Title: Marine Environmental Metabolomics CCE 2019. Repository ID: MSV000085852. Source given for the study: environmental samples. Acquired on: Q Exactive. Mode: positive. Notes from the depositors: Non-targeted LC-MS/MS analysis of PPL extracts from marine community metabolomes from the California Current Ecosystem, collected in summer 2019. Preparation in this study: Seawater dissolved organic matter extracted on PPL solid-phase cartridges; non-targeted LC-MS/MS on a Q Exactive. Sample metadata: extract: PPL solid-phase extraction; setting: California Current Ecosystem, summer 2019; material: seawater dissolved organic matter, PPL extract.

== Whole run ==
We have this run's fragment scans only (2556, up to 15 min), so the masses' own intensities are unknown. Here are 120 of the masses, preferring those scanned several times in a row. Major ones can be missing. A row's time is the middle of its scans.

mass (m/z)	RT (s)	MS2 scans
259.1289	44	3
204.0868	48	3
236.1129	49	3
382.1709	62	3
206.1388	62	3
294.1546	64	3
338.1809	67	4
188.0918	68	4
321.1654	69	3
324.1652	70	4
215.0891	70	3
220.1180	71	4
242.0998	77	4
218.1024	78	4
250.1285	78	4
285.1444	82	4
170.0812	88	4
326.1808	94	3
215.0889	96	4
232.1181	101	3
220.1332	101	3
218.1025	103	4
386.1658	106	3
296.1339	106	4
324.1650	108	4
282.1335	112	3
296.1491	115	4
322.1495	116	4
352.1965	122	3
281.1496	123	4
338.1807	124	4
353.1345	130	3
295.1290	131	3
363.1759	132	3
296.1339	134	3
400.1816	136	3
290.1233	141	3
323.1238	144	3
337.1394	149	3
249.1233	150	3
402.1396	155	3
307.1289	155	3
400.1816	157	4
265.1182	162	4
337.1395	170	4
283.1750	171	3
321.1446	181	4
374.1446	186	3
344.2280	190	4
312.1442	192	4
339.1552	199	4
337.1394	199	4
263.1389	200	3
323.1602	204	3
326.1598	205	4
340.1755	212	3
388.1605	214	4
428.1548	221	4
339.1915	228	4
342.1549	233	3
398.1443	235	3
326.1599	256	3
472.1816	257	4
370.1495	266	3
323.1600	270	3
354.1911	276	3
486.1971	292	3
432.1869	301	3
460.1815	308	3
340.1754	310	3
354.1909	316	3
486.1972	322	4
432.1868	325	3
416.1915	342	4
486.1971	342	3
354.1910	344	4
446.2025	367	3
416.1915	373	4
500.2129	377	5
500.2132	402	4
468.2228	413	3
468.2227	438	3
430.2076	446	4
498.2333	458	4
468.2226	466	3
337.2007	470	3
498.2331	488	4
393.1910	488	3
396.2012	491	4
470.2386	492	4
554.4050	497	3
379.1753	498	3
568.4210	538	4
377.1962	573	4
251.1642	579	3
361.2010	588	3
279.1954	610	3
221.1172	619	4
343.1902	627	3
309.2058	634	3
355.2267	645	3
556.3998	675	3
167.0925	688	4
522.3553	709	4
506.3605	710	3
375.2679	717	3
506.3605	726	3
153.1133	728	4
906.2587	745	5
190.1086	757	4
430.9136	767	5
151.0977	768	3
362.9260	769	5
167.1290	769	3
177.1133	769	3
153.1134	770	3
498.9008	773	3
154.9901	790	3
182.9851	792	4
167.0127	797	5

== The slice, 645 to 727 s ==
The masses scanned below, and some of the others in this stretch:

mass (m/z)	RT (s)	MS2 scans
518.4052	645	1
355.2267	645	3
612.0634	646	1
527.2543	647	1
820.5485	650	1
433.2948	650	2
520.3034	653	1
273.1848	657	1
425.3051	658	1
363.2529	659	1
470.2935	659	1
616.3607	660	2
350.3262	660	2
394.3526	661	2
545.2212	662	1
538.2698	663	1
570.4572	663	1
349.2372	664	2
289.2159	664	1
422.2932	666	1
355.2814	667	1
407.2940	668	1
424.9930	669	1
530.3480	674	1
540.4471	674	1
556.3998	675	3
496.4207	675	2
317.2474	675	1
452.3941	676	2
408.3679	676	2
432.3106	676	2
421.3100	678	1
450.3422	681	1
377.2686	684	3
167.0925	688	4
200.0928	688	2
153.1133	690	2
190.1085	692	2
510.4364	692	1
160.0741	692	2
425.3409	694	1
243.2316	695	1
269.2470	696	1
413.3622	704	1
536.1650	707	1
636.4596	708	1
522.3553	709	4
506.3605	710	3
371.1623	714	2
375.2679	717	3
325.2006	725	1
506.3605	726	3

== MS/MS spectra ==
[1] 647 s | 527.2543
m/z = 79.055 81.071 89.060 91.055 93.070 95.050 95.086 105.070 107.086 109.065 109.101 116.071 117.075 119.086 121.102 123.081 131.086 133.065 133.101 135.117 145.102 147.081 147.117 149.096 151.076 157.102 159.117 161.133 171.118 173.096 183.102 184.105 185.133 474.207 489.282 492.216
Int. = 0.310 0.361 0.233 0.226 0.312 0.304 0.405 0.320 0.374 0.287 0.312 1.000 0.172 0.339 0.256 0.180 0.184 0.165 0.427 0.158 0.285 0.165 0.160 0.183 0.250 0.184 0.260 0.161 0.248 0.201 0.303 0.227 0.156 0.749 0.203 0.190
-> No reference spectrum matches. Ranked ion formulas (unconfirmed): C32H35N2O5+ 0.60. Top candidate: [M+H]+ of C32H34N2O5. Under C32H35N2O5+: assigned ions: 474.207 C32H28NO3+, 185.133 C14H17+, 183.102 C10H15O3+, 173.096 C12H13O+, 171.118 C13H15+, 161.133 C12H17+, 159.117 C12H15+, 157.102 C12H13+, 151.076 C9H11O2+, 149.096 C10H13O+, 147.117 C11H15+, 147.081 C10H11O+, 135.117 C10H15+, 133.101 C10H13+, 133.065 C9H9O+, 131.086 C10H11+, 123.081 C8H11O+, 121.102 C9H13+, 119.086 C9H11+, 116.071 C5H10NO2+, 109.101 C8H13+, 109.065 C7H9O+, 107.086 C8H11+, 105.070 C8H9+, 95.086 C7H11+, 95.050 C6H7O+, 93.070 C7H9+, 91.055 C7H7+, 81.071 C6H9+, 79.055 C6H7+.

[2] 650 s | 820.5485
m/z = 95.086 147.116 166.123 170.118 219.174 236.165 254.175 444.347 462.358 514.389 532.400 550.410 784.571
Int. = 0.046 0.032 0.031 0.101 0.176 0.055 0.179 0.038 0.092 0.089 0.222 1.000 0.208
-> Likely the lipid PS O-40:7 (C46H78NO9P, [M+H]+).
Peak assignments:
95.086 = C7H11+
170.118 = C9H16NO2+
219.174 = C15H23O+
236.165 = C14H22NO2+
254.175 = C14H24NO3+
462.358 = C28H48NO4+
514.389 = C25H57NO7P+
532.400 = C32H54NO5+
550.410 = C32H56NO6+

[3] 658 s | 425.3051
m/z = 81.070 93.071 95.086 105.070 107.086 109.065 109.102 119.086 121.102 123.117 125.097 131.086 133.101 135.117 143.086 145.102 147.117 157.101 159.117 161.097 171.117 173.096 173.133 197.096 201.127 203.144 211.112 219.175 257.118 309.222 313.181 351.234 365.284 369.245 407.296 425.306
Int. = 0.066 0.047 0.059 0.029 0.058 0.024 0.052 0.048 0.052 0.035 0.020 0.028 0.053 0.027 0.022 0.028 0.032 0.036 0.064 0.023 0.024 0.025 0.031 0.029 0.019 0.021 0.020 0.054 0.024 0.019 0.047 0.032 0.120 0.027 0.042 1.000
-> The ion is C28H41O3+.
Peak assignments:
81.070 = C6H9+
93.071 = C7H9+
95.086 = C7H11+
105.070 = C8H9+
107.086 = C8H11+
109.065 = C7H9O+
109.102 = C8H13+
119.086 = C9H11+
121.102 = C9H13+
123.117 = C9H15+
125.097 = C8H13O+
131.086 = C10H11+
133.101 = C10H13+
135.117 = C10H15+
143.086 = C11H11+
147.117 = C11H15+
157.101 = C12H13+
159.117 = C12H15+
161.097 = C11H13O+
171.117 = C13H15+
173.096 = C12H13O+
173.133 = C13H17+
197.096 = C14H13O+
201.127 = C14H17O+
203.144 = C14H19O+
211.112 = C15H15O+
219.175 = C15H23O+
257.118 = C16H17O3+
309.222 = C22H29O+
313.181 = C20H25O3+
351.234 = C24H31O2+ (loss of C4H10O)
365.284 = C26H37O+ (loss of C2H4O2)
407.296 = C28H39O2+ (loss of H2O)
425.306 = precursor

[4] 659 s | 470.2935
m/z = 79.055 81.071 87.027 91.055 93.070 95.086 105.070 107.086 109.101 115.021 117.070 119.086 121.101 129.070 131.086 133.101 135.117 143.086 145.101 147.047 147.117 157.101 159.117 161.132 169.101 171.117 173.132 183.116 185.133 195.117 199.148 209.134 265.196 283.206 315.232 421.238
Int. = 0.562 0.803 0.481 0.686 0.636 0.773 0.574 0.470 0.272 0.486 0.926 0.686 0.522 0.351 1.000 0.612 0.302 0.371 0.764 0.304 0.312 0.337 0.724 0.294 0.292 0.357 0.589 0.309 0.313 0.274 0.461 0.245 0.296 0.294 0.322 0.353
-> Ion formula probably C25H44NO5S+.
Peak assignments:
79.055 = C6H7+
81.071 = C6H9+
87.027 = C4H7S+
91.055 = C7H7+
93.070 = C7H9+
95.086 = C7H11+
105.070 = C8H9+
107.086 = C8H11+
109.101 = C8H13+
115.021 = C5H7OS+
117.070 = C9H9+
119.086 = C9H11+
121.101 = C9H13+
129.070 = C10H9+
131.086 = C10H11+
133.101 = C10H13+
135.117 = C10H15+
143.086 = C11H11+
147.047 = C6H11O2S+
147.117 = C11H15+
157.101 = C12H13+
159.117 = C12H15+
161.132 = C12H17+
169.101 = C13H13+
171.117 = C13H15+
173.132 = C13H17+
185.133 = C14H17+
195.117 = C15H15+
199.148 = C15H19+
209.134 = C16H17+

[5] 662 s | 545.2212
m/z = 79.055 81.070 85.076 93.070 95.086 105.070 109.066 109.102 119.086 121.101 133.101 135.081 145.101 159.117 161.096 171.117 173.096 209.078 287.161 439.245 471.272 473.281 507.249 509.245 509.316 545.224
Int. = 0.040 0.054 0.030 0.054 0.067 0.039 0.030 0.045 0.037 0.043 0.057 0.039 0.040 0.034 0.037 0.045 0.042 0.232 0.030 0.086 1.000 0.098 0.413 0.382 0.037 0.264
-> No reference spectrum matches. No formula scored well. Precursor loses HCl to 509.245. Low-mass fragments fit 133.101 C10H13+, 95.086 C7H11+, 93.070 C7H9+, 81.070 C6H9+.

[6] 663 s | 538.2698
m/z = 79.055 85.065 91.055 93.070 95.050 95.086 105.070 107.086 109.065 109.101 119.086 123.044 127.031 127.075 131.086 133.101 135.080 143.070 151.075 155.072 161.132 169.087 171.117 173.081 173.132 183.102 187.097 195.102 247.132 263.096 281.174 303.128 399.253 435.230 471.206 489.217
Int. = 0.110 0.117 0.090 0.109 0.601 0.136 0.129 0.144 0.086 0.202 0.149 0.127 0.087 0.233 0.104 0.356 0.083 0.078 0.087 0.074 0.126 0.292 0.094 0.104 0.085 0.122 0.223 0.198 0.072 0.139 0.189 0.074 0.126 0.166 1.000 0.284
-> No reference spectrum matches. No formula scored well. Low-mass fragments fit 173.132 C13H17+, 161.132 C12H17+, 143.070 C7H11O3+, 135.080 C9H11O+, 133.101 C10H13+, 131.086 C10H11+, 127.075 C7H11O2+, 123.044 C7H7O2+, 119.086 C9H11+, 109.101 C8H13+, 109.065 C7H9O+, 107.086 C8H11+, 105.070 C8H9+, 95.086 C7H11+, 95.050 C6H7O+, 93.070 C7H9+, 91.055 C7H7+, 85.065 C5H9O+, 79.055 C6H7+.

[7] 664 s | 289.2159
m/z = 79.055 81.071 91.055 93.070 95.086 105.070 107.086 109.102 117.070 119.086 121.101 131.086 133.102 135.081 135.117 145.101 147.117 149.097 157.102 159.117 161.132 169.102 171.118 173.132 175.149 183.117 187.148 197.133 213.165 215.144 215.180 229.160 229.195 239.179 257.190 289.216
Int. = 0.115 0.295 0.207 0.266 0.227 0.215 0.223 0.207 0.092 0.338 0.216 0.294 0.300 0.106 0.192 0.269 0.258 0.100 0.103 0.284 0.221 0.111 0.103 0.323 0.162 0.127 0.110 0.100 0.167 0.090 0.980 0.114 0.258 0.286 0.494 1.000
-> The ion is C19H29O2+.
Peak assignments:
79.055 = C6H7+
81.071 = C6H9+
91.055 = C7H7+
93.070 = C7H9+
95.086 = C7H11+
105.070 = C8H9+
107.086 = C8H11+
109.102 = C8H13+
117.070 = C9H9+
119.086 = C9H11+
121.101 = C9H13+
131.086 = C10H11+
133.102 = C10H13+
135.081 = C9H11O+
135.117 = C10H15+
147.117 = C11H15+
149.097 = C10H13O+
157.102 = C12H13+
159.117 = C12H15+
161.132 = C12H17+
171.118 = C13H15+
173.132 = C13H17+
175.149 = C13H19+
187.148 = C14H19+
213.165 = C16H21+ (loss of C3H8O2)
215.144 = C15H19O+ (loss of C4H10O)
215.180 = C16H23+ (loss of C3H6O2)
229.160 = C16H21O+ (loss of C3H8O)
229.195 = C17H25+ (loss of C2H4O2)
239.179 = C18H23+
289.216 = precursor

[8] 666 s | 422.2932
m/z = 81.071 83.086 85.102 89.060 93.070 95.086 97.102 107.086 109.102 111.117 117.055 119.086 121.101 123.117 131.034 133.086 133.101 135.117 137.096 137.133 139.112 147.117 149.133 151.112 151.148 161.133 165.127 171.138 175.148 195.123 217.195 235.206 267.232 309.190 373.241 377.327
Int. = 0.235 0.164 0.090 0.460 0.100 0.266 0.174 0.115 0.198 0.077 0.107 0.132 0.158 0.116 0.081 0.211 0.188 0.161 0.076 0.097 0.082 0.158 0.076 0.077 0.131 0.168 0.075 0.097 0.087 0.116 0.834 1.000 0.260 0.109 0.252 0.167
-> Likely formula C21H40O5S ([M+NH4]+, ion C21H44NO5S+).
Peak assignments:
81.071 = C6H9+
83.086 = C6H11+
85.102 = C6H13+
93.070 = C7H9+
95.086 = C7H11+
97.102 = C7H13+
107.086 = C8H11+
109.102 = C8H13+
111.117 = C8H15+
117.055 = C5H9O3+
119.086 = C9H11+
121.101 = C9H13+
123.117 = C9H15+
131.034 = C5H7O4+
133.101 = C10H13+
135.117 = C10H15+
137.096 = C9H13O+
137.133 = C10H17+
139.112 = C9H15O+
147.117 = C11H15+
149.133 = C11H17+
151.112 = C10H15O+
151.148 = C11H19+
161.133 = C12H17+
165.127 = C11H17O+
171.138 = C10H19O2+
175.148 = C13H19+
195.123 = C8H19O5+
217.195 = C16H25+
267.232 = C17H31O2+
309.190 = C18H29O2S+
373.241 = C20H37O4S+

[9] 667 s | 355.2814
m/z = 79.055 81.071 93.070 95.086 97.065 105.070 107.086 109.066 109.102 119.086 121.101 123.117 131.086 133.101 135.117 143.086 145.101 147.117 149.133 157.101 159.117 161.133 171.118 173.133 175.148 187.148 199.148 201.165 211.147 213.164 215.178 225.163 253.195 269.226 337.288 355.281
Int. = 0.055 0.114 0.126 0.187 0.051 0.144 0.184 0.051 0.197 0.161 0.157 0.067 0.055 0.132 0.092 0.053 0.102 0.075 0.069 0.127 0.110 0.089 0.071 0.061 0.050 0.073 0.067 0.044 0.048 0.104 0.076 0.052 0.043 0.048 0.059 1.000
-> Likely formula C19H40O4 ([M+Na]+, ion C19H40NaO4+). Class: Organooxygen compounds. This ion alone may not settle the call.
Peak assignments:
79.055 = C6H7+
81.071 = C6H9+
93.070 = C7H9+
95.086 = C7H11+
97.065 = C6H9O+
105.070 = C8H9+
107.086 = C8H11+
109.066 = C7H9O+
109.102 = C8H13+
119.086 = C9H11+
121.101 = C9H13+
123.117 = C9H15+
133.101 = C10H13+
135.117 = C10H15+
147.117 = C11H15+
149.133 = C11H17+
161.133 = C12H17+
355.281 = precursor

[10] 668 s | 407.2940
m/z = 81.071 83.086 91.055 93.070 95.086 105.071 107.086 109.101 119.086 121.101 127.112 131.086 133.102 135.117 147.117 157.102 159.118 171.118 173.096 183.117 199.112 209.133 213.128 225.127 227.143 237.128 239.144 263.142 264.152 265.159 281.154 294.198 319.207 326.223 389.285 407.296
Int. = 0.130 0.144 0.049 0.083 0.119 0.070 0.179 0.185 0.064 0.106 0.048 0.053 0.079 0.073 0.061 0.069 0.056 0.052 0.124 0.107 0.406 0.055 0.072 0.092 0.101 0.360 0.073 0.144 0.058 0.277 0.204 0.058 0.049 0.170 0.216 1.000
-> The ion is C28H39O2+.
Peak assignments:
81.071 = C6H9+
83.086 = C6H11+
91.055 = C7H7+
93.070 = C7H9+
95.086 = C7H11+
105.071 = C8H9+
107.086 = C8H11+
109.101 = C8H13+
119.086 = C9H11+
121.101 = C9H13+
127.112 = C8H15O+
131.086 = C10H11+
133.102 = C10H13+
135.117 = C10H15+
147.117 = C11H15+
157.102 = C12H13+
159.118 = C12H15+
171.118 = C13H15+
173.096 = C12H13O+
183.117 = C14H15+
199.112 = C14H15O+
209.133 = C16H17+
213.128 = C15H17O+
225.127 = C16H17O+
227.143 = C16H19O+
237.128 = C17H17O+
239.144 = C17H19O+
264.152 = C19H20O+•
265.159 = C19H21O+
281.154 = C19H21O2+
294.198 = C21H26O+•
319.207 = C23H27O+ (loss of C5H12O)
389.285 = C28H37O+ (loss of H2O)
407.296 = precursor

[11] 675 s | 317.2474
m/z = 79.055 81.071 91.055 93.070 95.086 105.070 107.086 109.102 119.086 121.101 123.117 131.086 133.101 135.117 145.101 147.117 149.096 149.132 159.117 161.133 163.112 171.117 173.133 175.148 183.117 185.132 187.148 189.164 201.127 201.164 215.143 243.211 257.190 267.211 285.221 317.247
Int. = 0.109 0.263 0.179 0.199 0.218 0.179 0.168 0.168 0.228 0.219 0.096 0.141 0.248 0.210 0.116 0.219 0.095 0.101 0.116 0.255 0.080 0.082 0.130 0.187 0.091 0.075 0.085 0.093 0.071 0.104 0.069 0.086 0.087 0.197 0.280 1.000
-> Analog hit: FA 20:5 ethyl ester | [M+H]+ | delta -14.0157 | -CH2. 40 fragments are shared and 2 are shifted. Ion C21H33O2+, neutral C21H32O2. Likely change: one CH2 fewer (demethylated form or lower homolog).
Peak assignments:
79.055 = C6H7+
81.071 = C6H9+
91.055 = C7H7+
93.070 = C7H9+
95.086 = C7H11+
105.070 = C8H9+
107.086 = C8H11+
109.102 = C8H13+
119.086 = C9H11+
121.101 = C9H13+
123.117 = C9H15+
131.086 = C10H11+
133.101 = C10H13+
135.117 = C10H15+
147.117 = C11H15+
149.096 = C10H13O+
149.132 = C11H17+
159.117 = C12H15+
161.133 = C12H17+
163.112 = C11H15O+
171.117 = C13H15+
173.133 = C13H17+
175.148 = C13H19+
185.132 = C14H17+
187.148 = C14H19+
189.164 = C14H21+
201.127 = C14H17O+
201.164 = C15H21+
215.143 = C15H19O+
243.211 = C18H27+ (loss of C3H6O2)
267.211 = C20H27+
285.221 = C20H29O+ (loss of CH4O)
317.247 = precursor

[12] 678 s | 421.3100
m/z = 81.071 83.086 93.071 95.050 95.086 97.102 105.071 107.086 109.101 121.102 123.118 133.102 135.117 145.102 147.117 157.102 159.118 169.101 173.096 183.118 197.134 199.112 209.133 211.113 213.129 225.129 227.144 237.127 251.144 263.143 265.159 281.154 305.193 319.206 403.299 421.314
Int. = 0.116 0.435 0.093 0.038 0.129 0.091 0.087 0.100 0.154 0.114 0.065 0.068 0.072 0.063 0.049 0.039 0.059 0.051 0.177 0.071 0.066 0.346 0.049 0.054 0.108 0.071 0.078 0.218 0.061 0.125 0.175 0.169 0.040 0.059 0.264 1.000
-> The ion is C29H41O2+.
Peak assignments:
81.071 = C6H9+
83.086 = C6H11+
93.071 = C7H9+
95.050 = C6H7O+
95.086 = C7H11+
97.102 = C7H13+
105.071 = C8H9+
107.086 = C8H11+
109.101 = C8H13+
121.102 = C9H13+
123.118 = C9H15+
133.102 = C10H13+
135.117 = C10H15+
147.117 = C11H15+
157.102 = C12H13+
159.118 = C12H15+
169.101 = C13H13+
173.096 = C12H13O+
183.118 = C14H15+
197.134 = C15H17+
199.112 = C14H15O+
209.133 = C16H17+
211.113 = C15H15O+
213.129 = C15H17O+
227.144 = C16H19O+
237.127 = C17H17O+
251.144 = C18H19O+
265.159 = C19H21O+
281.154 = C19H21O2+
319.206 = C23H27O+
403.299 = C29H39O+ (loss of H2O)
421.314 = precursor

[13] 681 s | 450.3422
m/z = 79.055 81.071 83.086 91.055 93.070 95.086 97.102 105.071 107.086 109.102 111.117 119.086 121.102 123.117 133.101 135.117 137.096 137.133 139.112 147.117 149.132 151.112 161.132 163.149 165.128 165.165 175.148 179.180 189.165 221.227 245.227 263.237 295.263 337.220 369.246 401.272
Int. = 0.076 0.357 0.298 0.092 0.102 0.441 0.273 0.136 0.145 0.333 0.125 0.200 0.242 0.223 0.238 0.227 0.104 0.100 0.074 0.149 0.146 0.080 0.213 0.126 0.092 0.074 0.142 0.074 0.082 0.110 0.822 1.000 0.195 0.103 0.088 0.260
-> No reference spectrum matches. Ranked ion formulas (unconfirmed): C23H48NO7+ 0.46. Low-mass fragments fit 165.128 C11H17O+, 163.149 C12H19+, 161.132 C12H17+, 151.112 C10H15O+, 149.132 C11H17+, 139.112 C9H15O+, 137.133 C10H17+, 137.096 C9H13O+, 135.117 C10H15+, 133.101 C10H13+, 123.117 C9H15+, 121.102 C9H13+, 119.086 C9H11+, 111.117 C8H15+, 109.102 C8H13+, 107.086 C8H11+, 105.071 C8H9+, 97.102 C7H13+, 95.086 C7H11+, 93.070 C7H9+, 91.055 C7H7+, 83.086 C6H11+, 81.071 C6H9+, 79.055 C6H7+.

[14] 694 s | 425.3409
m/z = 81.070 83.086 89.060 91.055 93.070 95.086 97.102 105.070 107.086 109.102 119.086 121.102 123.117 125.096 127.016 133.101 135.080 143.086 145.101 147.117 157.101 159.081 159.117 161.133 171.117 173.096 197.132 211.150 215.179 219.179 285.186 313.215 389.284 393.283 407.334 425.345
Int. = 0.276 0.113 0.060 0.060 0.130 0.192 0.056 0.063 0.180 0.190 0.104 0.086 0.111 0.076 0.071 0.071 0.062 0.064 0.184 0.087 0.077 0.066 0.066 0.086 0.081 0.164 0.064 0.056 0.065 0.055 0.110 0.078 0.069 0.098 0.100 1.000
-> The ion is C29H45O2+. Class: Steroids and steroid derivatives.
Peak assignments:
81.070 = C6H9+
83.086 = C6H11+
91.055 = C7H7+
93.070 = C7H9+
95.086 = C7H11+
97.102 = C7H13+
105.070 = C8H9+
107.086 = C8H11+
109.102 = C8H13+
119.086 = C9H11+
121.102 = C9H13+
123.117 = C9H15+
125.096 = C8H13O+
133.101 = C10H13+
135.080 = C9H11O+
143.086 = C11H11+
147.117 = C11H15+
157.101 = C12H13+
159.081 = C11H11O+
159.117 = C12H15+
161.133 = C12H17+
171.117 = C13H15+
173.096 = C12H13O+
215.179 = C16H23+
285.186 = C19H25O2+
425.345 = precursor
Possible structures for C29H44O2 [M+H]+ (probability):
0.06 C=C(C)C(C=CC(C)C1CCC2C3CC(=O)C4CC(=O)CCC4(C)C3CCC12C)CC
0.04 C=C(C)C(C=CC(C)C1CCC2C3C(=O)C=C4CC(O)CCC4(C)C3CCC12C)CC
0.90 not listed

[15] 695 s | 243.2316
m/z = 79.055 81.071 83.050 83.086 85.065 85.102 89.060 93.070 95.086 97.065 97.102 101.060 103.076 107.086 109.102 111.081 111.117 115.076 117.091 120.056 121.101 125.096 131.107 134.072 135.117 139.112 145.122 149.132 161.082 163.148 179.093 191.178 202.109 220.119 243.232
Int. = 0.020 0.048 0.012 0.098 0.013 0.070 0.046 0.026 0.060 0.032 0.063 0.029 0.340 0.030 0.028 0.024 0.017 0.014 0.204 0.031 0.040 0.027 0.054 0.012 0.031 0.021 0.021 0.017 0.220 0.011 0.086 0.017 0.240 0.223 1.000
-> Likely formula C15H30O2 ([M+H]+, ion C15H31O2+).
Peak assignments:
79.055 = C6H7+
81.071 = C6H9+
83.086 = C6H11+
85.102 = C6H13+
93.070 = C7H9+
95.086 = C7H11+
97.065 = C6H9O+
97.102 = C7H13+
101.060 = C5H9O2+
103.076 = C5H11O2+
107.086 = C8H11+
109.102 = C8H13+
111.081 = C7H11O+
111.117 = C8H15+
115.076 = C6H11O2+
117.091 = C6H13O2+
121.101 = C9H13+
125.096 = C8H13O+
131.107 = C7H15O2+
145.122 = C8H17O2+ (loss of C7H14)
243.232 = precursor
Possible structures for C15H30O2 [M+H]+ (probability):
0.13 Methyl tetradecanoate, CCCCCCCCCCCCCC(=O)OC
0.87 not listed

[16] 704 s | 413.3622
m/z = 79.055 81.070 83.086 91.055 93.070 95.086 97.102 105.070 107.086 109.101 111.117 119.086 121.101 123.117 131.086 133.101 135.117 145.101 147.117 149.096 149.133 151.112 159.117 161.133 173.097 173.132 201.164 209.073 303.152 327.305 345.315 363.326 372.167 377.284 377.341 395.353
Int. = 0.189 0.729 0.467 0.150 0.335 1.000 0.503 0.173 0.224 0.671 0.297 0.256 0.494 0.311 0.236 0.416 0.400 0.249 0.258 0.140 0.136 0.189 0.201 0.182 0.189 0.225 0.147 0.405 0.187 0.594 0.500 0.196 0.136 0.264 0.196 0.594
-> Likely formula C25H48O4 ([M+H]+, ion C25H49O4+).
Peak assignments:
79.055 = C6H7+
81.070 = C6H9+
83.086 = C6H11+
91.055 = C7H7+
93.070 = C7H9+
95.086 = C7H11+
97.102 = C7H13+
105.070 = C8H9+
107.086 = C8H11+
109.101 = C8H13+
111.117 = C8H15+
119.086 = C9H11+
121.101 = C9H13+
123.117 = C9H15+
131.086 = C10H11+
133.101 = C10H13+
135.117 = C10H15+
147.117 = C11H15+
149.096 = C10H13O+
149.133 = C11H17+
151.112 = C10H15O+
159.117 = C12H15+
161.133 = C12H17+
173.132 = C13H17+
201.164 = C15H21+
327.305 = C24H39+
363.326 = C24H43O2+
377.341 = C25H45O2+ (loss of 2 H2O)
395.353 = C25H47O3+ (loss of H2O)

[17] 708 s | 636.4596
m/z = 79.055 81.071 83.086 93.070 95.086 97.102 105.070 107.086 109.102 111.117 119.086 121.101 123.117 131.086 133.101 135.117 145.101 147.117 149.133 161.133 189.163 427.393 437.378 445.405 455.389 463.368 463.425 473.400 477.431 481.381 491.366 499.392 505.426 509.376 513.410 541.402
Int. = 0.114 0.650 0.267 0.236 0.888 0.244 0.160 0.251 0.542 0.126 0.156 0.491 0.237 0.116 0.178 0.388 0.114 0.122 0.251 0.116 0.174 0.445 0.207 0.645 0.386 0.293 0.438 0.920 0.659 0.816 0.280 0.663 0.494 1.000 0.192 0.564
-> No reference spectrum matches. No formula scored well. Low-mass fragments fit 161.133 C12H17+, 149.133 C11H17+, 147.117 C11H15+, 135.117 C10H15+, 133.101 C10H13+, 131.086 C10H11+, 123.117 C9H15+, 121.101 C9H13+, 119.086 C9H11+, 111.117 C8H15+, 109.102 C8H13+, 107.086 C8H11+, 105.070 C8H9+, 97.102 C7H13+, 95.086 C7H11+, 93.070 C7H9+, 83.086 C6H11+, 81.071 C6H9+, 79.055 C6H7+.

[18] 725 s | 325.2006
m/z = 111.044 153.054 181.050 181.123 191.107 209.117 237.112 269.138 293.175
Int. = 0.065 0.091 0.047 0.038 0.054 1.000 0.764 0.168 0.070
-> Likely formula C18H28O5 ([M+H]+, ion C18H29O5+).
Peak assignments:
111.044 = C6H7O2+
153.054 = C8H9O3+
181.050 = C9H9O4+
191.107 = C12H15O2+
209.117 = C12H17O3+
237.112 = C13H17O4+ (loss of C5H12O)
269.138 = C14H21O5+ (loss of C4H8)

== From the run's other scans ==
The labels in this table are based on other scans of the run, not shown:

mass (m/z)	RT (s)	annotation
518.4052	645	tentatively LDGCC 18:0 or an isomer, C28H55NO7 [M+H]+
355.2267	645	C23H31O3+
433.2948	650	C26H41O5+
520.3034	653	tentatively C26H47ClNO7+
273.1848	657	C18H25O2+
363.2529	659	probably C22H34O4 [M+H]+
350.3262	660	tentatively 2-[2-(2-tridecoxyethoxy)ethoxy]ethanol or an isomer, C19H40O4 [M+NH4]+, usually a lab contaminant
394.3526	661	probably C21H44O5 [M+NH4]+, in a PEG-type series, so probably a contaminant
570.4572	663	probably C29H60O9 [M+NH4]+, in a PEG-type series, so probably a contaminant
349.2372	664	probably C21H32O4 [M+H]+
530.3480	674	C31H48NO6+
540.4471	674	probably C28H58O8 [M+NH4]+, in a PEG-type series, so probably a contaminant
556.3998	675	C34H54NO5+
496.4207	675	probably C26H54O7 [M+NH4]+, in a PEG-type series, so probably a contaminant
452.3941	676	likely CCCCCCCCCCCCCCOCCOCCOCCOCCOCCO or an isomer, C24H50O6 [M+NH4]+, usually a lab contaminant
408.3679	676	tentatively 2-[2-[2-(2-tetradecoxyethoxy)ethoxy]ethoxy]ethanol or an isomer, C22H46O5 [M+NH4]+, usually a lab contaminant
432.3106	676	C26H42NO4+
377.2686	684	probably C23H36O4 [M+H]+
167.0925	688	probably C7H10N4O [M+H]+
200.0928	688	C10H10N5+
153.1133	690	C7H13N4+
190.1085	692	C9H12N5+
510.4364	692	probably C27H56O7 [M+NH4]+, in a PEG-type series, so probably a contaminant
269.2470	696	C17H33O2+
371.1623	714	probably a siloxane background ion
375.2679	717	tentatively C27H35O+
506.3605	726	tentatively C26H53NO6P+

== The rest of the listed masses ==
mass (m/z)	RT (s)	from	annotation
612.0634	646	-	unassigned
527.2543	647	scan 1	unassigned
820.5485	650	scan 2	likely PS O-40:7, C46H78NO9P [M+H]+
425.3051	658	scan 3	C28H41O3+
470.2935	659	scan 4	tentatively C25H44NO5S+
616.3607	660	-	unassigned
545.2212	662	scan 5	unassigned
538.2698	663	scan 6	unassigned
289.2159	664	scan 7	C19H29O2+
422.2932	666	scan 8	probably C21H40O5S [M+NH4]+
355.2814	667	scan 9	probably C19H40O4 [M+Na]+
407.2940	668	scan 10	C28H39O2+
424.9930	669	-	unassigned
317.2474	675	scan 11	probably C21H32O2 [M+H]+
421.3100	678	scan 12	C29H41O2+
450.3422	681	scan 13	unassigned
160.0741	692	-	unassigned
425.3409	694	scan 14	C29H45O2+
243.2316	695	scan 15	probably C15H30O2 [M+H]+
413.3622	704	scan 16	probably C25H48O4 [M+H]+
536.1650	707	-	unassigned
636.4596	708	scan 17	unassigned
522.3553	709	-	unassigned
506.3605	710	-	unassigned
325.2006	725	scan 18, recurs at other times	probably C18H28O5 [M+H]+ (perhaps background, or a peak's tail)